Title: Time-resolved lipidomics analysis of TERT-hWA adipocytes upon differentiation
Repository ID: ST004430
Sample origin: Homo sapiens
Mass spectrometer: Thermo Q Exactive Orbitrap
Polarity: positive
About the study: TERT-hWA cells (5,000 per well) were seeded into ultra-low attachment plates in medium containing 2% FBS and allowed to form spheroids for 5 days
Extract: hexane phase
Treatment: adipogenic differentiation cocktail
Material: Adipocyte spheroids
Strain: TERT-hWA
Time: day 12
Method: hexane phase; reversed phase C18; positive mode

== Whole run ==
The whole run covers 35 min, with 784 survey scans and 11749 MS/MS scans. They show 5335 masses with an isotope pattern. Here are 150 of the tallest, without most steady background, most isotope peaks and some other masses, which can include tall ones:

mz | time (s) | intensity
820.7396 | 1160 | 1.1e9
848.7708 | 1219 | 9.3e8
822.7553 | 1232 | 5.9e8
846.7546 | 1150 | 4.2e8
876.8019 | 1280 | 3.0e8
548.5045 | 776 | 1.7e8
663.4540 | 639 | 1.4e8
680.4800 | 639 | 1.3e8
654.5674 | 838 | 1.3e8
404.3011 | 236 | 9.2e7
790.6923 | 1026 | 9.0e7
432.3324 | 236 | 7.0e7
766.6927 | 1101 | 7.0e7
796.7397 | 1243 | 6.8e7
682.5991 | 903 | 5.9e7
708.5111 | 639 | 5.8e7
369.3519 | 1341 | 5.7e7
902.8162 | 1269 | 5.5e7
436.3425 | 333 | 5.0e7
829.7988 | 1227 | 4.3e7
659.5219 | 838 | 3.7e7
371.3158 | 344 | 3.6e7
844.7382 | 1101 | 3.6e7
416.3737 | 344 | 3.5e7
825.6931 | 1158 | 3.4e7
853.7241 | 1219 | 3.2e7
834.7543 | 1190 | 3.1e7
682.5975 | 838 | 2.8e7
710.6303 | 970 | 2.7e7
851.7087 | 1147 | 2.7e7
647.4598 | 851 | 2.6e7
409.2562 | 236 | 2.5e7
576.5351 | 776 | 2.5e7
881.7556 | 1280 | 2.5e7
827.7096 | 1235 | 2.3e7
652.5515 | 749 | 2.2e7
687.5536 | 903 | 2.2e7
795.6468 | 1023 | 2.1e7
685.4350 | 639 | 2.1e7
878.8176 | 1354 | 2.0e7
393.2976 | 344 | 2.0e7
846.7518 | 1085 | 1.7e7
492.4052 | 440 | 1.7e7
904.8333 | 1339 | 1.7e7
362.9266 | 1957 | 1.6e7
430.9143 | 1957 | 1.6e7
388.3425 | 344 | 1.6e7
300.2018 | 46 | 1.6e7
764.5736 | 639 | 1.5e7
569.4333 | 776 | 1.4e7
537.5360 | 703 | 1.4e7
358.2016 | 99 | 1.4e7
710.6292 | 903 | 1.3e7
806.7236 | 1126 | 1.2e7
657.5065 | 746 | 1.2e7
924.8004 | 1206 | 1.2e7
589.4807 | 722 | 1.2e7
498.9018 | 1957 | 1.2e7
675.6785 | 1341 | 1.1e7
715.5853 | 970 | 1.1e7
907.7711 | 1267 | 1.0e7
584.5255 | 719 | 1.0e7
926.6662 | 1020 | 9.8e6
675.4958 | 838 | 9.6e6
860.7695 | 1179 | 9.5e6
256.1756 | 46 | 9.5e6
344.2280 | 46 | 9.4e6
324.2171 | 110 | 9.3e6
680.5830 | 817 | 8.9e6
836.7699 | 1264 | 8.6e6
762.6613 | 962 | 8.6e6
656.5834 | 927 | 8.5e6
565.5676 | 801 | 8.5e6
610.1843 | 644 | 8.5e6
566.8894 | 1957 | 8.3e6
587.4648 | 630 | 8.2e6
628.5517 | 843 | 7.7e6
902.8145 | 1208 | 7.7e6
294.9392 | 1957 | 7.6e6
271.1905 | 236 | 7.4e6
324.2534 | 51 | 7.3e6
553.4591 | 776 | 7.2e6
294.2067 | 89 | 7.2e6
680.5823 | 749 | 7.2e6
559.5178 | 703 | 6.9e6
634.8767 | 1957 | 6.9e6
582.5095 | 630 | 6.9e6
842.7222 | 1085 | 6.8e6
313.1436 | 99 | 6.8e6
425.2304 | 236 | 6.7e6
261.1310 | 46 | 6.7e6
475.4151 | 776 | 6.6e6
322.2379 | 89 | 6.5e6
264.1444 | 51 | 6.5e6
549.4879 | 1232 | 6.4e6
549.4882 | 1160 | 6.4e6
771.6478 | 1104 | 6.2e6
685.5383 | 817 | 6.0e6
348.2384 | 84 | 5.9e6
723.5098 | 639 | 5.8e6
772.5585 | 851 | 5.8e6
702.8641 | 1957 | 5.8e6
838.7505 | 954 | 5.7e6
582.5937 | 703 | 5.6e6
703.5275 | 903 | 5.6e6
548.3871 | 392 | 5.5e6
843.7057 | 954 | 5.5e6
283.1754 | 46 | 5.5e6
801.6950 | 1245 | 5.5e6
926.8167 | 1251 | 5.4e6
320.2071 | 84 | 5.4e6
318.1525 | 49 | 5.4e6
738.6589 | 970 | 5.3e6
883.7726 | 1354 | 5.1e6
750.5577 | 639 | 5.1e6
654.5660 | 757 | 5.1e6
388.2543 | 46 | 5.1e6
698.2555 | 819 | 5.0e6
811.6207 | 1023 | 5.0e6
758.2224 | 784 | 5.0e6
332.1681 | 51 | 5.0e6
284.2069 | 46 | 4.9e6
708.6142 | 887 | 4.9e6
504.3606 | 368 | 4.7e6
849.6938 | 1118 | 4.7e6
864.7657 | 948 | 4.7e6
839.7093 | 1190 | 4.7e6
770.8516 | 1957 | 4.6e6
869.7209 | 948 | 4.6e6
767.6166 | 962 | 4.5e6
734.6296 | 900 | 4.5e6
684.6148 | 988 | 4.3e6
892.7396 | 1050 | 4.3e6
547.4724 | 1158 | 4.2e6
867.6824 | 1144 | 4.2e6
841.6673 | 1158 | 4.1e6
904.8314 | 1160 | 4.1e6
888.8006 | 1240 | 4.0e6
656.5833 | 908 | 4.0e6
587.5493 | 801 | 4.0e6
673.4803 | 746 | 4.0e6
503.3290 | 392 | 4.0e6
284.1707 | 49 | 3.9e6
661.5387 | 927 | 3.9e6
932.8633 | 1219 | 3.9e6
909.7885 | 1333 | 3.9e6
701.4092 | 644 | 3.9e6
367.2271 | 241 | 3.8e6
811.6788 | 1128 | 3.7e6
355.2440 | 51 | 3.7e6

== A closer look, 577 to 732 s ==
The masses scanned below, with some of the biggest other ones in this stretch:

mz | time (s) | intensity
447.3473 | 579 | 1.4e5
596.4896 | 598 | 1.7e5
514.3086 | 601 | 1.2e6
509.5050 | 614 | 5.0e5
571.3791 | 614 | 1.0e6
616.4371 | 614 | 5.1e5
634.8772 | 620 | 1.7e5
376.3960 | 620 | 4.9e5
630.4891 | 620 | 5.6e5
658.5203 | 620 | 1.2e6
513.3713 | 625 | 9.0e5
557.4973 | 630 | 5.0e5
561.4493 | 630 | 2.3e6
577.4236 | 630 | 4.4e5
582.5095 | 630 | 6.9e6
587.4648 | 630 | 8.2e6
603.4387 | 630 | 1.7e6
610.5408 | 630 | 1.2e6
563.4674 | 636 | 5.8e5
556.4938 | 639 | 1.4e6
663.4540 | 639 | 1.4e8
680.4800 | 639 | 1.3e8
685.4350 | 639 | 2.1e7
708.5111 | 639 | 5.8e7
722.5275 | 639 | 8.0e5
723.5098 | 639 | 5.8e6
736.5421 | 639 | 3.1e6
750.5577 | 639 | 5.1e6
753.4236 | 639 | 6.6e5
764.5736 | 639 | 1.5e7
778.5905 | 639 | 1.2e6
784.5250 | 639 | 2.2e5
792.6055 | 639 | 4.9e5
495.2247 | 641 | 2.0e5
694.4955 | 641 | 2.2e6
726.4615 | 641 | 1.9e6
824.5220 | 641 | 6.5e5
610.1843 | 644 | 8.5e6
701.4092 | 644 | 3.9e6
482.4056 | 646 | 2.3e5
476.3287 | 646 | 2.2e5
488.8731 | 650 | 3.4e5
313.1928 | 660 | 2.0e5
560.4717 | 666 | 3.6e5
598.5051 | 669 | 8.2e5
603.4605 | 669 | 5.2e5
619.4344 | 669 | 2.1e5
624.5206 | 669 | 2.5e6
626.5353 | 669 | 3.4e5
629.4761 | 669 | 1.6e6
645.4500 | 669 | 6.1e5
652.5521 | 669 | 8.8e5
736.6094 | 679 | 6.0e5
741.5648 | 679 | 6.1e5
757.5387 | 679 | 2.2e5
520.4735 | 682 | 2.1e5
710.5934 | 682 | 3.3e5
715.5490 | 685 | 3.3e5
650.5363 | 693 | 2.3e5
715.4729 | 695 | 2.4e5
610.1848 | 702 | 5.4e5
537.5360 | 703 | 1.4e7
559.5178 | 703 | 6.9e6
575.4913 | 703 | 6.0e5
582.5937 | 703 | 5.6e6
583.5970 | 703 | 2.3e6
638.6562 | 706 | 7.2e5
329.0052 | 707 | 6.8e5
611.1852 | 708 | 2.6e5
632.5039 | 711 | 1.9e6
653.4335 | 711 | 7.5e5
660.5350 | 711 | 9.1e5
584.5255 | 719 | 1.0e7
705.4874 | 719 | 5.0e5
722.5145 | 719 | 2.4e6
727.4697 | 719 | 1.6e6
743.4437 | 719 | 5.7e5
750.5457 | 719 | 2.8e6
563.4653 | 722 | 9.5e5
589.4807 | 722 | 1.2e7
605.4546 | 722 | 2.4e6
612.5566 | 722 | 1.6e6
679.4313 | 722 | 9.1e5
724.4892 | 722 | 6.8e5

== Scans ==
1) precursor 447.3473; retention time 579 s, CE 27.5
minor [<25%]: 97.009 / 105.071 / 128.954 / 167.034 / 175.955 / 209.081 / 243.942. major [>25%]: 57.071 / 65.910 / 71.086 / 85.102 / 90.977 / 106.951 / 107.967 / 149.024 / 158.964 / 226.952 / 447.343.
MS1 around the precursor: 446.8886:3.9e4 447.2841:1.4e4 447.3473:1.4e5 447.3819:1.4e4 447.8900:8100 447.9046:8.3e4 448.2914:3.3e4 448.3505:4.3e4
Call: Tentative composition C28H47O4+. Some main peaks are unassigned, so the spectrum may be mixed.

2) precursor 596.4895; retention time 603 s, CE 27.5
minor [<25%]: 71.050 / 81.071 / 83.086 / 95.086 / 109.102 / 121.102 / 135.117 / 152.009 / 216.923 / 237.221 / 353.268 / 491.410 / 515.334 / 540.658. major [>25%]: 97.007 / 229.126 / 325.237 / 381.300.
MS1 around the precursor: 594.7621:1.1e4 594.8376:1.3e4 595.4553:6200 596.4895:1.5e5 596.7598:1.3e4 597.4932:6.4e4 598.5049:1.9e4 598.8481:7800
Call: Small ions: 135.117 C10H15+, 121.102 C9H13+, 109.102 C8H13+, 95.086 C7H11+, 83.086 C6H11+, 81.071 C6H9+, 71.050 C4H7O+.

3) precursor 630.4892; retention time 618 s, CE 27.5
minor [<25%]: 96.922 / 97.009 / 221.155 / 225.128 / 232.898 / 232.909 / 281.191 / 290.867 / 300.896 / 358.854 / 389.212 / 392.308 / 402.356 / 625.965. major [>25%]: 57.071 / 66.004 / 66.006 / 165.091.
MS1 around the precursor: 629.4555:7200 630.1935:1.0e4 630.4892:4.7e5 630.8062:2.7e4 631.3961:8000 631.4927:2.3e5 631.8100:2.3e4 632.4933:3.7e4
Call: Small ions: 57.071 C4H9+.

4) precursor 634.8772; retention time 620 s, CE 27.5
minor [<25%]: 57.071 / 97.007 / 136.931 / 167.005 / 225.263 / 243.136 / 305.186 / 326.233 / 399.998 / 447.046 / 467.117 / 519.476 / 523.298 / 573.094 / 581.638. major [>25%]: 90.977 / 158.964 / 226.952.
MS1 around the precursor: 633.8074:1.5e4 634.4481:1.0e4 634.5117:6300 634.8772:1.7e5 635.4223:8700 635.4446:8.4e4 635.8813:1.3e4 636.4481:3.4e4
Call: Likely salt cluster ion. Estimated probability 0.80.

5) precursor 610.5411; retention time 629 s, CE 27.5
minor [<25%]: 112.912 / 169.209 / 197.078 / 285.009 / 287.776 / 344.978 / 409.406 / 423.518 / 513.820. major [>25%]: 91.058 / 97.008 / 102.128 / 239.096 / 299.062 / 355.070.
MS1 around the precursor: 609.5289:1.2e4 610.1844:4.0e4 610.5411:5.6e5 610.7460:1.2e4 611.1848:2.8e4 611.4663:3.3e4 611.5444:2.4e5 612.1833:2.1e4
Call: Likely siloxane background ion. Estimated probability 0.95.

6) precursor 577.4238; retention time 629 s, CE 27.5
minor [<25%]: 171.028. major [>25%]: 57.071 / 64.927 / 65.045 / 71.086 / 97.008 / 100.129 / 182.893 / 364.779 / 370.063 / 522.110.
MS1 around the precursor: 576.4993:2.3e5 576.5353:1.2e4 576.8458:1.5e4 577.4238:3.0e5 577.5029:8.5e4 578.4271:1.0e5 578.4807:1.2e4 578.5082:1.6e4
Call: Ion formula C33H62KO5+; adduct and structure open. Another ion of the same compound would help confirm this. Some main peaks are unassigned, so the spectrum may be mixed.

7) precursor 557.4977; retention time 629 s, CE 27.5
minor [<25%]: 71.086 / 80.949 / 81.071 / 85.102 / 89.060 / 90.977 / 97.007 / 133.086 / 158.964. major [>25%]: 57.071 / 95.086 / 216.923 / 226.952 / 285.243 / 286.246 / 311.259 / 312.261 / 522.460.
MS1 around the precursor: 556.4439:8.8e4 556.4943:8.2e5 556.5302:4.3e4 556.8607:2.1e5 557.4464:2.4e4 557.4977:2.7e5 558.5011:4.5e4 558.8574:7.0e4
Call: Ion formula C33H66NO5+; adduct and structure open. The selected precursor is its M+1 isotope peak.

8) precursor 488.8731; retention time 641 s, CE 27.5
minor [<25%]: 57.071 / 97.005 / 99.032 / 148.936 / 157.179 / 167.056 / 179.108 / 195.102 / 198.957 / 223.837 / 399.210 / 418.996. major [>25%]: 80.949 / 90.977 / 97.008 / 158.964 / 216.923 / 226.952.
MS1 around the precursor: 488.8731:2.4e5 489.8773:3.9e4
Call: Likely inorganic or metal-containing ion. Estimated probability 0.80.

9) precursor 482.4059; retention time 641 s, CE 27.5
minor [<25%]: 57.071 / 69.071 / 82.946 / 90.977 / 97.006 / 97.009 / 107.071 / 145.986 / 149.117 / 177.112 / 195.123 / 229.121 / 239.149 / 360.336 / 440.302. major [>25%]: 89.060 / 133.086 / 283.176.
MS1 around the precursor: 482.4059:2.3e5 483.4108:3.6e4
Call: C25H56NO7+; most likely C25H52O7 as [M+NH4]+. No structure assigned. Estimated probability 0.88. Likely class: Organooxygen compounds.
Peaks: m/z 283.176 C12H27O7+; m/z 239.149 C10H23O6+; m/z 195.123 C8H19O5+; m/z 149.117 C7H17O3+; m/z 107.071 C4H11O3+; m/z 69.071 C5H9+; m/z 57.071 C4H9+
Chance of each structure for C25H52O7 [M+NH4]+: CCCCCCCCCCCCCOCCOCCOCCOCCOCCOCCO: 0.27; CCCCCCCCCCCC(C)OCCOCCOCCOCCOCCOCCO (in silico): 0.08; not listed: 0.65

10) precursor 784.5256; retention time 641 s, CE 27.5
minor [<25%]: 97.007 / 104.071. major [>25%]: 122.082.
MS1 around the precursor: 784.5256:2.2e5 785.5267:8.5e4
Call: Likely the lipid PC 33:1 (C41H80NO8P, [M+K]+). Another ion of the same compound would help confirm this. Estimated probability 0.81.
Peaks: m/z 122.082 C4H12NO3+; m/z 104.071 C4H10NO2+

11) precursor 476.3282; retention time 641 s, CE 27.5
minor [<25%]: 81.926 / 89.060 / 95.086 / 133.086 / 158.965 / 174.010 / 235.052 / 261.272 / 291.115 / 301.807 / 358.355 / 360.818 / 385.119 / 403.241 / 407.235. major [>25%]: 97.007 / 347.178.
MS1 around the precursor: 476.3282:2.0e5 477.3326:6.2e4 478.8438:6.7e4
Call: Tentative composition C28H47NO3P+. This scan alone may not settle the call. Estimated probability 0.72.
Peaks: m/z 403.241 C24H36O3P+ (C4H11N lost); m/z 347.178 C20H28O3P+; m/z 291.115 C16H20O3P+; m/z 95.086 C7H11+

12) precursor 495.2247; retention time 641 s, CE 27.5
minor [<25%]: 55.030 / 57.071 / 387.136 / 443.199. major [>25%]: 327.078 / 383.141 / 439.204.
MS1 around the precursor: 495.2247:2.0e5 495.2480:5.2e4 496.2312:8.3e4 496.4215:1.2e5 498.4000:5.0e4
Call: Small ions: 57.071 C4H9+.

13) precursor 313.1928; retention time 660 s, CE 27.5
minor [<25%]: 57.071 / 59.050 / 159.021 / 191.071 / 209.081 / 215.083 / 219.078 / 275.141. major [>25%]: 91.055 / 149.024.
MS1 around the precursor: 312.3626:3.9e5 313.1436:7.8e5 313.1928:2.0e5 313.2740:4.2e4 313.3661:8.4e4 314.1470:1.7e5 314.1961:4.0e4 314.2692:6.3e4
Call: Small ions: 91.055 C7H7+. Ranked ion formulas (unconfirmed): C17H30O3P+, score 0.37. The spectrum may be mixed.

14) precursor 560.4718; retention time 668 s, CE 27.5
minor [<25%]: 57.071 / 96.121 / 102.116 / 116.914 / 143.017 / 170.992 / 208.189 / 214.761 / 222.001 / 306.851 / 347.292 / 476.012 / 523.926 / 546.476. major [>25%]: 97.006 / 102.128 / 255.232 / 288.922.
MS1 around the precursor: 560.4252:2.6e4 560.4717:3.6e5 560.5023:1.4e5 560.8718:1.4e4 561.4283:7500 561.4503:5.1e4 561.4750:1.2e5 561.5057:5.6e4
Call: Small ions: 102.128 C6H16N+, 57.071 C4H9+.

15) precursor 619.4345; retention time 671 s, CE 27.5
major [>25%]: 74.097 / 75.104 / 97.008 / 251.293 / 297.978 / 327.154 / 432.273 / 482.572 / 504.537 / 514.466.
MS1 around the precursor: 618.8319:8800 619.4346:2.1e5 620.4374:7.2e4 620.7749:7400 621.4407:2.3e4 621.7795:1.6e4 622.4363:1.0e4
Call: Tentative composition C35H64KO6+. Another ion of the same compound would help confirm this. Some main peaks are unassigned, so the spectrum may be mixed.

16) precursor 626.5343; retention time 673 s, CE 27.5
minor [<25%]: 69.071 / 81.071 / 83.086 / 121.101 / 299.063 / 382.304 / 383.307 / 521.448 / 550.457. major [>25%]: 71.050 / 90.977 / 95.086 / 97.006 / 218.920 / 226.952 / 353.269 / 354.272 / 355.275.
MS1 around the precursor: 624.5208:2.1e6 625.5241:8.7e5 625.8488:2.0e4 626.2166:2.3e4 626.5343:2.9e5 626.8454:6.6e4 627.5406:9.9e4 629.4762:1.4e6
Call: Small ions: 121.101 C9H13+, 95.086 C7H11+, 83.086 C6H11+, 81.071 C6H9+, 71.050 C4H7O+, 69.071 C5H9+.

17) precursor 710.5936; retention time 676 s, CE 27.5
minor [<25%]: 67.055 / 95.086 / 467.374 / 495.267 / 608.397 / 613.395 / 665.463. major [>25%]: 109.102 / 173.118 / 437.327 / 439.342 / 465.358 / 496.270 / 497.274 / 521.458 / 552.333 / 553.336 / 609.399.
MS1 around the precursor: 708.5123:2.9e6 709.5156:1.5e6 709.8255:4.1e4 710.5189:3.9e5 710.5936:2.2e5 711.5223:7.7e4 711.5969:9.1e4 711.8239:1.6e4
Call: Tentative composition C42H80NO7+. Some main peaks are unassigned, so the spectrum may be mixed. The spectrum may be mixed.

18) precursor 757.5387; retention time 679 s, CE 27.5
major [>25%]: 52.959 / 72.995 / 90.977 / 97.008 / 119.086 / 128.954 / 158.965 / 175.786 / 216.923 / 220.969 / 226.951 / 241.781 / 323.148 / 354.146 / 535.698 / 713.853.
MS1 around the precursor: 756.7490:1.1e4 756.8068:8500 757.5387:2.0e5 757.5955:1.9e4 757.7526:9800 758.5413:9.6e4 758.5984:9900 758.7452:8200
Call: Ion formula C44H78KO7+; adduct and structure open. Another ion of the same compound would help confirm this. Some main peaks are unassigned, so the spectrum may be mixed.

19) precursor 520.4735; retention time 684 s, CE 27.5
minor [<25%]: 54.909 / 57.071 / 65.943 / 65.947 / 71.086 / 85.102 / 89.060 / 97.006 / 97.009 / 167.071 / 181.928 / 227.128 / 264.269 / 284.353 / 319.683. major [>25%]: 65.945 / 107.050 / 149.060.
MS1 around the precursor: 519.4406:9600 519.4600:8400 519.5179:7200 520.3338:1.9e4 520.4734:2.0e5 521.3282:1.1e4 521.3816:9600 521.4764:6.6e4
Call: [M+NH4]+ of C33H58O3; a weak lead is hexadecyl 3-(3,5-ditert-butyl-4-hydroxyphenyl)propanoate, CCCCCCCCCCCCCCCCOC(=O)CCc1cc(C(C)(C)C)c(O)c(C(C)(C)C)c1 or something close to it. Estimated probability 0.52.
Peaks: m/z 264.269 C18H34N+; m/z 167.071 C9H11O3+; m/z 149.060 C9H9O2+; m/z 107.050 C7H7O+; m/z 85.102 C6H13+; m/z 71.086 C5H11+; m/z 57.071 C4H9+
Chance of each structure for C33H58O3 [M+NH4]+: hexadecyl 3-(3,5-ditert-butyl-4-hydroxyphenyl)propanoate, CCCCCCCCCCCCCCCCOC(=O)CCc1cc(C(C)(C)C)c(O)c(C(C)(C)C)c1: 0.34; CCCCCCCCCCCCCCCCCCCCOC(=O)CCc1ccc(O)c(C(C)(C)C)c1 (in silico): 0.05; octadecyl 3-[4-hydroxy-3,5-di(propan-2-yl)phenyl]propanoate, CCCCCCCCCCCCCCCCCCOC(=O)CCc1cc(C(C)C)c(O)c(C(C)C)c1: 0.04; not listed: 0.57

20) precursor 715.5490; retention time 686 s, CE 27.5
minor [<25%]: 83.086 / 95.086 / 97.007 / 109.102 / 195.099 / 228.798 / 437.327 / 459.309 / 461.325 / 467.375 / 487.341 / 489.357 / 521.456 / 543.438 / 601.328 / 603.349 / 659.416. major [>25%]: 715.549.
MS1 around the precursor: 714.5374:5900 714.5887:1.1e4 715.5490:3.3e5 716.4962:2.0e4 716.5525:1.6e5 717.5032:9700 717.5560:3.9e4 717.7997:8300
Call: C42H76NaO7+; most likely C42H76O7 as [M+Na]+. No structure assigned. Estimated probability 0.87.
Peaks: m/z 715.549 precursor; m/z 521.456 C31H62NaO4+; m/z 489.357 C28H50NaO5+; m/z 487.341 C28H48NaO5+; m/z 461.325 C26H46NaO5+; m/z 459.309 C26H44NaO5+; m/z 195.099 C9H16NaO3+; m/z 109.102 C8H13+; m/z 95.086 C7H11+; m/z 83.086 C6H11+

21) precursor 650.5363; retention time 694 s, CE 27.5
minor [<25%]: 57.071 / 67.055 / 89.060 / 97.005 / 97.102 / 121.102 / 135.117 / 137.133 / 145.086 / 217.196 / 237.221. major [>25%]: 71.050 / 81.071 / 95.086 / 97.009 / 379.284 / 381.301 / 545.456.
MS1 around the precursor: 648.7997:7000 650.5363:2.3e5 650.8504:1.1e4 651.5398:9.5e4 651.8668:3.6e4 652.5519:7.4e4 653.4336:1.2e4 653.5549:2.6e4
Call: C39H72NO6+; most likely C39H68O6 as [M+NH4]+. No structure assigned. Estimated probability 0.87. Likely class: Glycerolipids.
Peaks: m/z 381.301 C23H41O4+; m/z 379.284 C23H39O4+; m/z 217.196 C16H25+; m/z 145.086 C7H13O3+; m/z 137.133 C10H17+; m/z 135.117 C10H15+; m/z 121.102 C9H13+; m/z 97.102 C7H13+; m/z 95.086 C7H11+; m/z 81.071 C6H9+; m/z 71.050 C4H7O+; m/z 67.055 C5H7+; m/z 57.071 C4H9+

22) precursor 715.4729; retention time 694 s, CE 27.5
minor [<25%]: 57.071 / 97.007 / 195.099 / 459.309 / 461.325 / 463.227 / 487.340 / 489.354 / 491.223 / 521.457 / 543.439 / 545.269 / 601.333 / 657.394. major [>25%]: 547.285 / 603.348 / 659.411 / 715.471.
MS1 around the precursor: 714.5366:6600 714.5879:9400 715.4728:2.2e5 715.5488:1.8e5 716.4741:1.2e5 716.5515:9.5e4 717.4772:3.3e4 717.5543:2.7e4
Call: Mass differences fit C4H8 to 659.411. Small ions: 57.071 C4H9+.

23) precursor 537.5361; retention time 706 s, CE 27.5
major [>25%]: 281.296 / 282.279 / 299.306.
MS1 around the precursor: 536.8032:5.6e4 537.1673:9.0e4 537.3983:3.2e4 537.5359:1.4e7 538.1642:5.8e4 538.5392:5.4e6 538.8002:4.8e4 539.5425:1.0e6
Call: Likely N-[2-(hexadecanoylamino)ethyl]hexadecanamide, CCCCCCCCCCCCCCCC(=O)NCCNC(=O)CCCCCCCCCCCCCCC or a close isomer (C34H68N2O2, [M+H]+). Estimated probability 0.73.
Peaks: m/z 299.306 C18H39N2O+; m/z 282.279 C18H36NO+; m/z 281.296 C18H37N2+

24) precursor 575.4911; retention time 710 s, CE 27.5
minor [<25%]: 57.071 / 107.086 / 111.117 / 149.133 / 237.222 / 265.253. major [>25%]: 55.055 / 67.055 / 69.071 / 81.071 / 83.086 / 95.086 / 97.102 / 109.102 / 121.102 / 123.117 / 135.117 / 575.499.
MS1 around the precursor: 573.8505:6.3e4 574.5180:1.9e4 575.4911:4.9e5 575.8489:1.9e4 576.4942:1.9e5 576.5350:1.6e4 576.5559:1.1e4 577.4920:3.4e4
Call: Comes out with scan 23, and the two masses fit one molecule, C34H68N2O2, as [M+H]+ there and [M+K]+ here. Going by this scan only: Small ions: 149.133 C11H17+, 135.117 C10H15+, 123.117 C9H15+, 121.102 C9H13+, 111.117 C8H15+, 109.102 C8H13+, 107.086 C8H11+, 97.102 C7H13+, 95.086 C7H11+, 83.086 C6H11+, 81.071 C6H9+, 69.071 C5H9+, 67.055 C5H7+, 57.071 C4H9+, 55.055 C4H7+. Ranked ion formulas (unconfirmed): C33H67O7+, score 0.36; C34H63N4O3+, score 0.21.

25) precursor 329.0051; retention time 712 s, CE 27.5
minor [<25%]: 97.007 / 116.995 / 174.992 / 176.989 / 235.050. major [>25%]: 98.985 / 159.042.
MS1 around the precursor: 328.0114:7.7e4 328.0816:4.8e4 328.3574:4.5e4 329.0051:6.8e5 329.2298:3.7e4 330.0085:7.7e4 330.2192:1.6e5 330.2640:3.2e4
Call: Tentative composition C9H19Cl3O4P+. The selected precursor is its M+2 isotope peak.

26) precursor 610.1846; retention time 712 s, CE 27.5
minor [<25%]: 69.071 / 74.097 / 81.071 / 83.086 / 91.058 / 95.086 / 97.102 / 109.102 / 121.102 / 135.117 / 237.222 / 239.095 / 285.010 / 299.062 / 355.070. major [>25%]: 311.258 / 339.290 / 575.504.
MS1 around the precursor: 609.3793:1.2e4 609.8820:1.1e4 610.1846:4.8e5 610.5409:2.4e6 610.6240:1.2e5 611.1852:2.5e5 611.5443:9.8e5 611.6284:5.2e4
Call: Likely siloxane background ion. This scan alone may not settle the call. Estimated probability 0.93. The spectrum may be mixed.

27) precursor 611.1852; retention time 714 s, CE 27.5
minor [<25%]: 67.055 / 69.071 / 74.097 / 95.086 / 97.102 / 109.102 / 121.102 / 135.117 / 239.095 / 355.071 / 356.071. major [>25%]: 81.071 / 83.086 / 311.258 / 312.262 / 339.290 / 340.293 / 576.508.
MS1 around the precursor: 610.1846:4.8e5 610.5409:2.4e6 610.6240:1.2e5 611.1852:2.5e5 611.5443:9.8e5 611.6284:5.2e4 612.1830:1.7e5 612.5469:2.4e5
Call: Small ions: 135.117 C10H15+, 121.102 C9H13+, 109.102 C8H13+, 97.102 C7H13+, 95.086 C7H11+, 83.086 C6H11+, 81.071 C6H9+, 74.097 C4H12N+, 69.071 C5H9+, 67.055 C5H7+. The spectrum may be mixed.

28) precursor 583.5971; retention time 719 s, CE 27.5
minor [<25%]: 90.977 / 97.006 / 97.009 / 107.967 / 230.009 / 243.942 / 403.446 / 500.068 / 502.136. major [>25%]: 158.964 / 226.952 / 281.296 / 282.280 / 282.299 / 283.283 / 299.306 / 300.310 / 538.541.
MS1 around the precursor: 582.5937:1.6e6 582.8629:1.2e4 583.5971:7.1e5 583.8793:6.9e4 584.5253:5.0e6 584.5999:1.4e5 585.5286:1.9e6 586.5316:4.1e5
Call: Tentative composition C36H76N3O2+. The selected precursor is its M+1 isotope peak.

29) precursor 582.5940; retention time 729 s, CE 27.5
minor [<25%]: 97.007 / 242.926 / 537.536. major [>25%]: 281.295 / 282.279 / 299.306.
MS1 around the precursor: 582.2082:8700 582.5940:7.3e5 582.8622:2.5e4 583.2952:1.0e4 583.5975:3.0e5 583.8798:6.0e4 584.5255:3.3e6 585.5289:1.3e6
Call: [M+NH4]+ of C36H72N2O2; a weak lead is N-[2-(hexadecanoylamino)ethyl]octadecanamide, CCCCCCCCCCCCCCCCCC(=O)NCCNC(=O)CCCCCCCCCCCCCCC or something close to it. Estimated probability 0.65.
Peaks: m/z 537.536 C34H69N2O2+ (C2H7N lost); m/z 299.306 C18H39N2O+; m/z 282.279 C18H36NO+; m/z 281.295 C18H37N2+

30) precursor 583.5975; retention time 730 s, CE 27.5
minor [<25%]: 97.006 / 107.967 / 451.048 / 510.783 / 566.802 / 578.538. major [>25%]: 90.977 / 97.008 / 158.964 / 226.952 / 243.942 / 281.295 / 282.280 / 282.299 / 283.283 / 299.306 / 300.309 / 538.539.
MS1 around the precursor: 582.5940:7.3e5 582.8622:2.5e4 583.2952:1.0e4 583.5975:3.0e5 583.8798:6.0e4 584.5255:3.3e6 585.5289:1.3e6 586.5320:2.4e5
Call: Tentative composition C36H76N3O2+. The selected precursor is its M+1 isotope peak.

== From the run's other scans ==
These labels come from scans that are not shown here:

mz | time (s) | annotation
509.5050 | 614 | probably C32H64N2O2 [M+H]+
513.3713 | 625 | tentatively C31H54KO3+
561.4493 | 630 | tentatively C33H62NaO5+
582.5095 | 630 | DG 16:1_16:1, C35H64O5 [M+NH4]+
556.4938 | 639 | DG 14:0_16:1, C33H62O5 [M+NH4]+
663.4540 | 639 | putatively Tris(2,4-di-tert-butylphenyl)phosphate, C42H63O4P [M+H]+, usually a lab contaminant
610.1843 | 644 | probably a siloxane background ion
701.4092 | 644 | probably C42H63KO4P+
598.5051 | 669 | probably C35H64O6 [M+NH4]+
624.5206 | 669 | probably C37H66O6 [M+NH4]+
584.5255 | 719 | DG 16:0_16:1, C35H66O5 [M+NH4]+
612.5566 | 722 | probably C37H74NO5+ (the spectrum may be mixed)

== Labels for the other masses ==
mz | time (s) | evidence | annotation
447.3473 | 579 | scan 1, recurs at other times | tentatively C28H47O4+ (the spectrum may be mixed) (perhaps background, or a peak's tail)
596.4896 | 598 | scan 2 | not assigned
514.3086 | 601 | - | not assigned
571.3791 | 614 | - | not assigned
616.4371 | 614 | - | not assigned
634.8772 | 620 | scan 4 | probably a salt cluster ion
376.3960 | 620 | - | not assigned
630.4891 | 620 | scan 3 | not assigned
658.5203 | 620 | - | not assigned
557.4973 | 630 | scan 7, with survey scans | probably an isotope peak of 556.4938
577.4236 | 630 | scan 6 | probably C33H62KO5+ (the spectrum may be mixed)
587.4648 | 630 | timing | probably [M+Na]+ of the molecule that gives 582.5095 (DG 16:1_16:1)
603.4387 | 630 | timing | probably [M+K]+ of the molecule that gives 582.5095 (DG 16:1_16:1)
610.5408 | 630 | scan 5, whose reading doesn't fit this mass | not assigned
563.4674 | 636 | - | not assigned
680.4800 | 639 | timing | probably [M+NH4]+ of the molecule that gives 663.4540 (putatively Tris(2,4-di-tert-butylphenyl)phosphate), usually a lab contaminant
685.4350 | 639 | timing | probably [M+Na]+ of the molecule that gives 663.4540 (putatively Tris(2,4-di-tert-butylphenyl)phosphate), usually a lab contaminant
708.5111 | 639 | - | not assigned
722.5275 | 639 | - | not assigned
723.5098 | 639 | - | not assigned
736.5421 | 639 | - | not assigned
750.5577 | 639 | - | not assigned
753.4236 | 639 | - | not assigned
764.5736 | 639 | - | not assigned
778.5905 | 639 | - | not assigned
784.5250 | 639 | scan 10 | likely PC 33:1, C41H80NO8P [M+K]+
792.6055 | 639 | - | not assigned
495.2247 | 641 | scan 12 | not assigned
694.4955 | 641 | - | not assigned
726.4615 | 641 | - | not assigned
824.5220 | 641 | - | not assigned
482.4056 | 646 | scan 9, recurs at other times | probably C25H52O7 [M+NH4]+ (perhaps background, or a peak's tail)
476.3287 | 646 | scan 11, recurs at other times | tentatively C28H47NO3P+ (perhaps background, or a peak's tail)
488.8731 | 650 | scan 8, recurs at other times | probably an inorganic or metal-containing ion (perhaps background, or a peak's tail)
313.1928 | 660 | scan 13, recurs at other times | not assigned (perhaps background, or a peak's tail)
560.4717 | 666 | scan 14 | not assigned
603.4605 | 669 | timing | probably [M+Na]+ of the molecule that gives 598.5051 (C35H64O6)
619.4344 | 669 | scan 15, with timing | probably [M+K]+ of the molecule that gives 598.5051 (C35H64O6)
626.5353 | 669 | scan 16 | not assigned
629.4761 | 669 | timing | probably [M+Na]+ of the molecule that gives 624.5206 (C37H66O6)
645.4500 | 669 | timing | probably [M+K]+ of the molecule that gives 624.5206 (C37H66O6)
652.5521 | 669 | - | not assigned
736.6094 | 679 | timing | probably [M+NH4]+ of the molecule that gives 757.5387 (C44H78O7)
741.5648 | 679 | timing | probably [M+Na]+ of the molecule that gives 757.5387 (C44H78O7)
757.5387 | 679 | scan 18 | probably C44H78KO7+ (the spectrum may be mixed), which with 741.5648 and 736.6094 fits [M+K]+ of C44H78O7
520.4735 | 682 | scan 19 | tentatively hexadecyl 3-(3,5-ditert-butyl-4-hydroxyphenyl)propanoate or an isomer, C33H58O3 [M+NH4]+, usually a lab contaminant
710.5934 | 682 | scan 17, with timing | probably [M+NH4]+ of the molecule that gives 715.5490 (C42H76O7)
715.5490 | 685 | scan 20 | probably C42H76O7 [M+Na]+
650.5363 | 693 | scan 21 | probably C39H68O6 [M+NH4]+
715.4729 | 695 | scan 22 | not assigned
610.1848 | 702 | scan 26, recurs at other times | probably a siloxane background ion (perhaps background, or a peak's tail)
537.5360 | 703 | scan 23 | likely N-[2-(hexadecanoylamino)ethyl]hexadecanamide or an isomer, C34H68N2O2 [M+H]+, usually a lab contaminant
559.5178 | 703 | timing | probably [M+Na]+ of the molecule that gives 537.5360 (likely N-[2-(hexadecanoylamino)ethyl]hexadecanamide or an isomer), usually a lab contaminant
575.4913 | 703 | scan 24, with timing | probably [M+K]+ of the molecule that gives 537.5360 (likely N-[2-(hexadecanoylamino)ethyl]hexadecanamide or an isomer), usually a lab contaminant
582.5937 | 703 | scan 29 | tentatively N-[2-(hexadecanoylamino)ethyl]octadecanamide or an isomer, C36H72N2O2 [M+NH4]+, usually a lab contaminant
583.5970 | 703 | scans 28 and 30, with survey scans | probably an isotope peak of 582.5937
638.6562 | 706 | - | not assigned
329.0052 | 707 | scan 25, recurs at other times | perhaps an isotope peak of C9H19Cl3O4P+ (perhaps background, or a peak's tail)
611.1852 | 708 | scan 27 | not assigned
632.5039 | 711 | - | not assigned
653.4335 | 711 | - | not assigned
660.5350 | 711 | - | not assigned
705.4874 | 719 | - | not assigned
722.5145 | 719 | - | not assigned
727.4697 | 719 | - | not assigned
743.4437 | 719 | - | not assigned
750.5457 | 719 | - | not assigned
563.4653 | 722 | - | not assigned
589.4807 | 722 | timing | probably [M+Na]+ of the molecule that gives 584.5255 (DG 16:0_16:1)
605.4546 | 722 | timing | probably [M+K]+ of the molecule that gives 584.5255 (DG 16:0_16:1)
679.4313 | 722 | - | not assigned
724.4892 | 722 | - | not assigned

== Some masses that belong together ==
- At 630 s, 3 masses probably come from one molecule, DG 16:1_16:1 (C35H64O5): 582.5095 [M+NH4]+, 587.4648 [M+Na]+ and 603.4387 [M+K]+.
- At 639 s, 3 masses probably come from one molecule, putatively Tris(2,4-di-tert-butylphenyl)phosphate (C42H63O4P), usually a lab contaminant: 663.4540 [M+H]+, 685.4350 [M+Na]+ and 680.4800 [M+NH4]+.
- At 669 s, 3 masses probably come from one molecule, C37H66O6: 624.5206 [M+NH4]+, 629.4761 [M+Na]+ and 645.4500 [M+K]+.
- At 669 s, 3 masses probably come from one molecule, C35H64O6: 598.5051 [M+NH4]+, 603.4605 [M+Na]+ and 619.4344 [M+K]+.
- At 679 s, 3 masses probably come from one molecule, C44H78O7: 757.5387 [M+K]+, 741.5648 [M+Na]+ and 736.6094 [M+NH4]+.
- At 685 s, 2 masses probably come from one molecule, C42H76O7: 715.5490 [M+Na]+ and 710.5934 [M+NH4]+.
- At 703 s, 3 masses probably come from one molecule, likely N-[2-(hexadecanoylamino)ethyl]hexadecanamide or an isomer (C34H68N2O2), usually a lab contaminant: 537.5360 [M+H]+, 559.5178 [M+Na]+ and 575.4913 [M+K]+.
- At 719 s, 3 masses probably come from one molecule, DG 16:0_16:1 (C35H66O5): 584.5255 [M+NH4]+, 589.4807 [M+Na]+ and 605.4546 [M+K]+.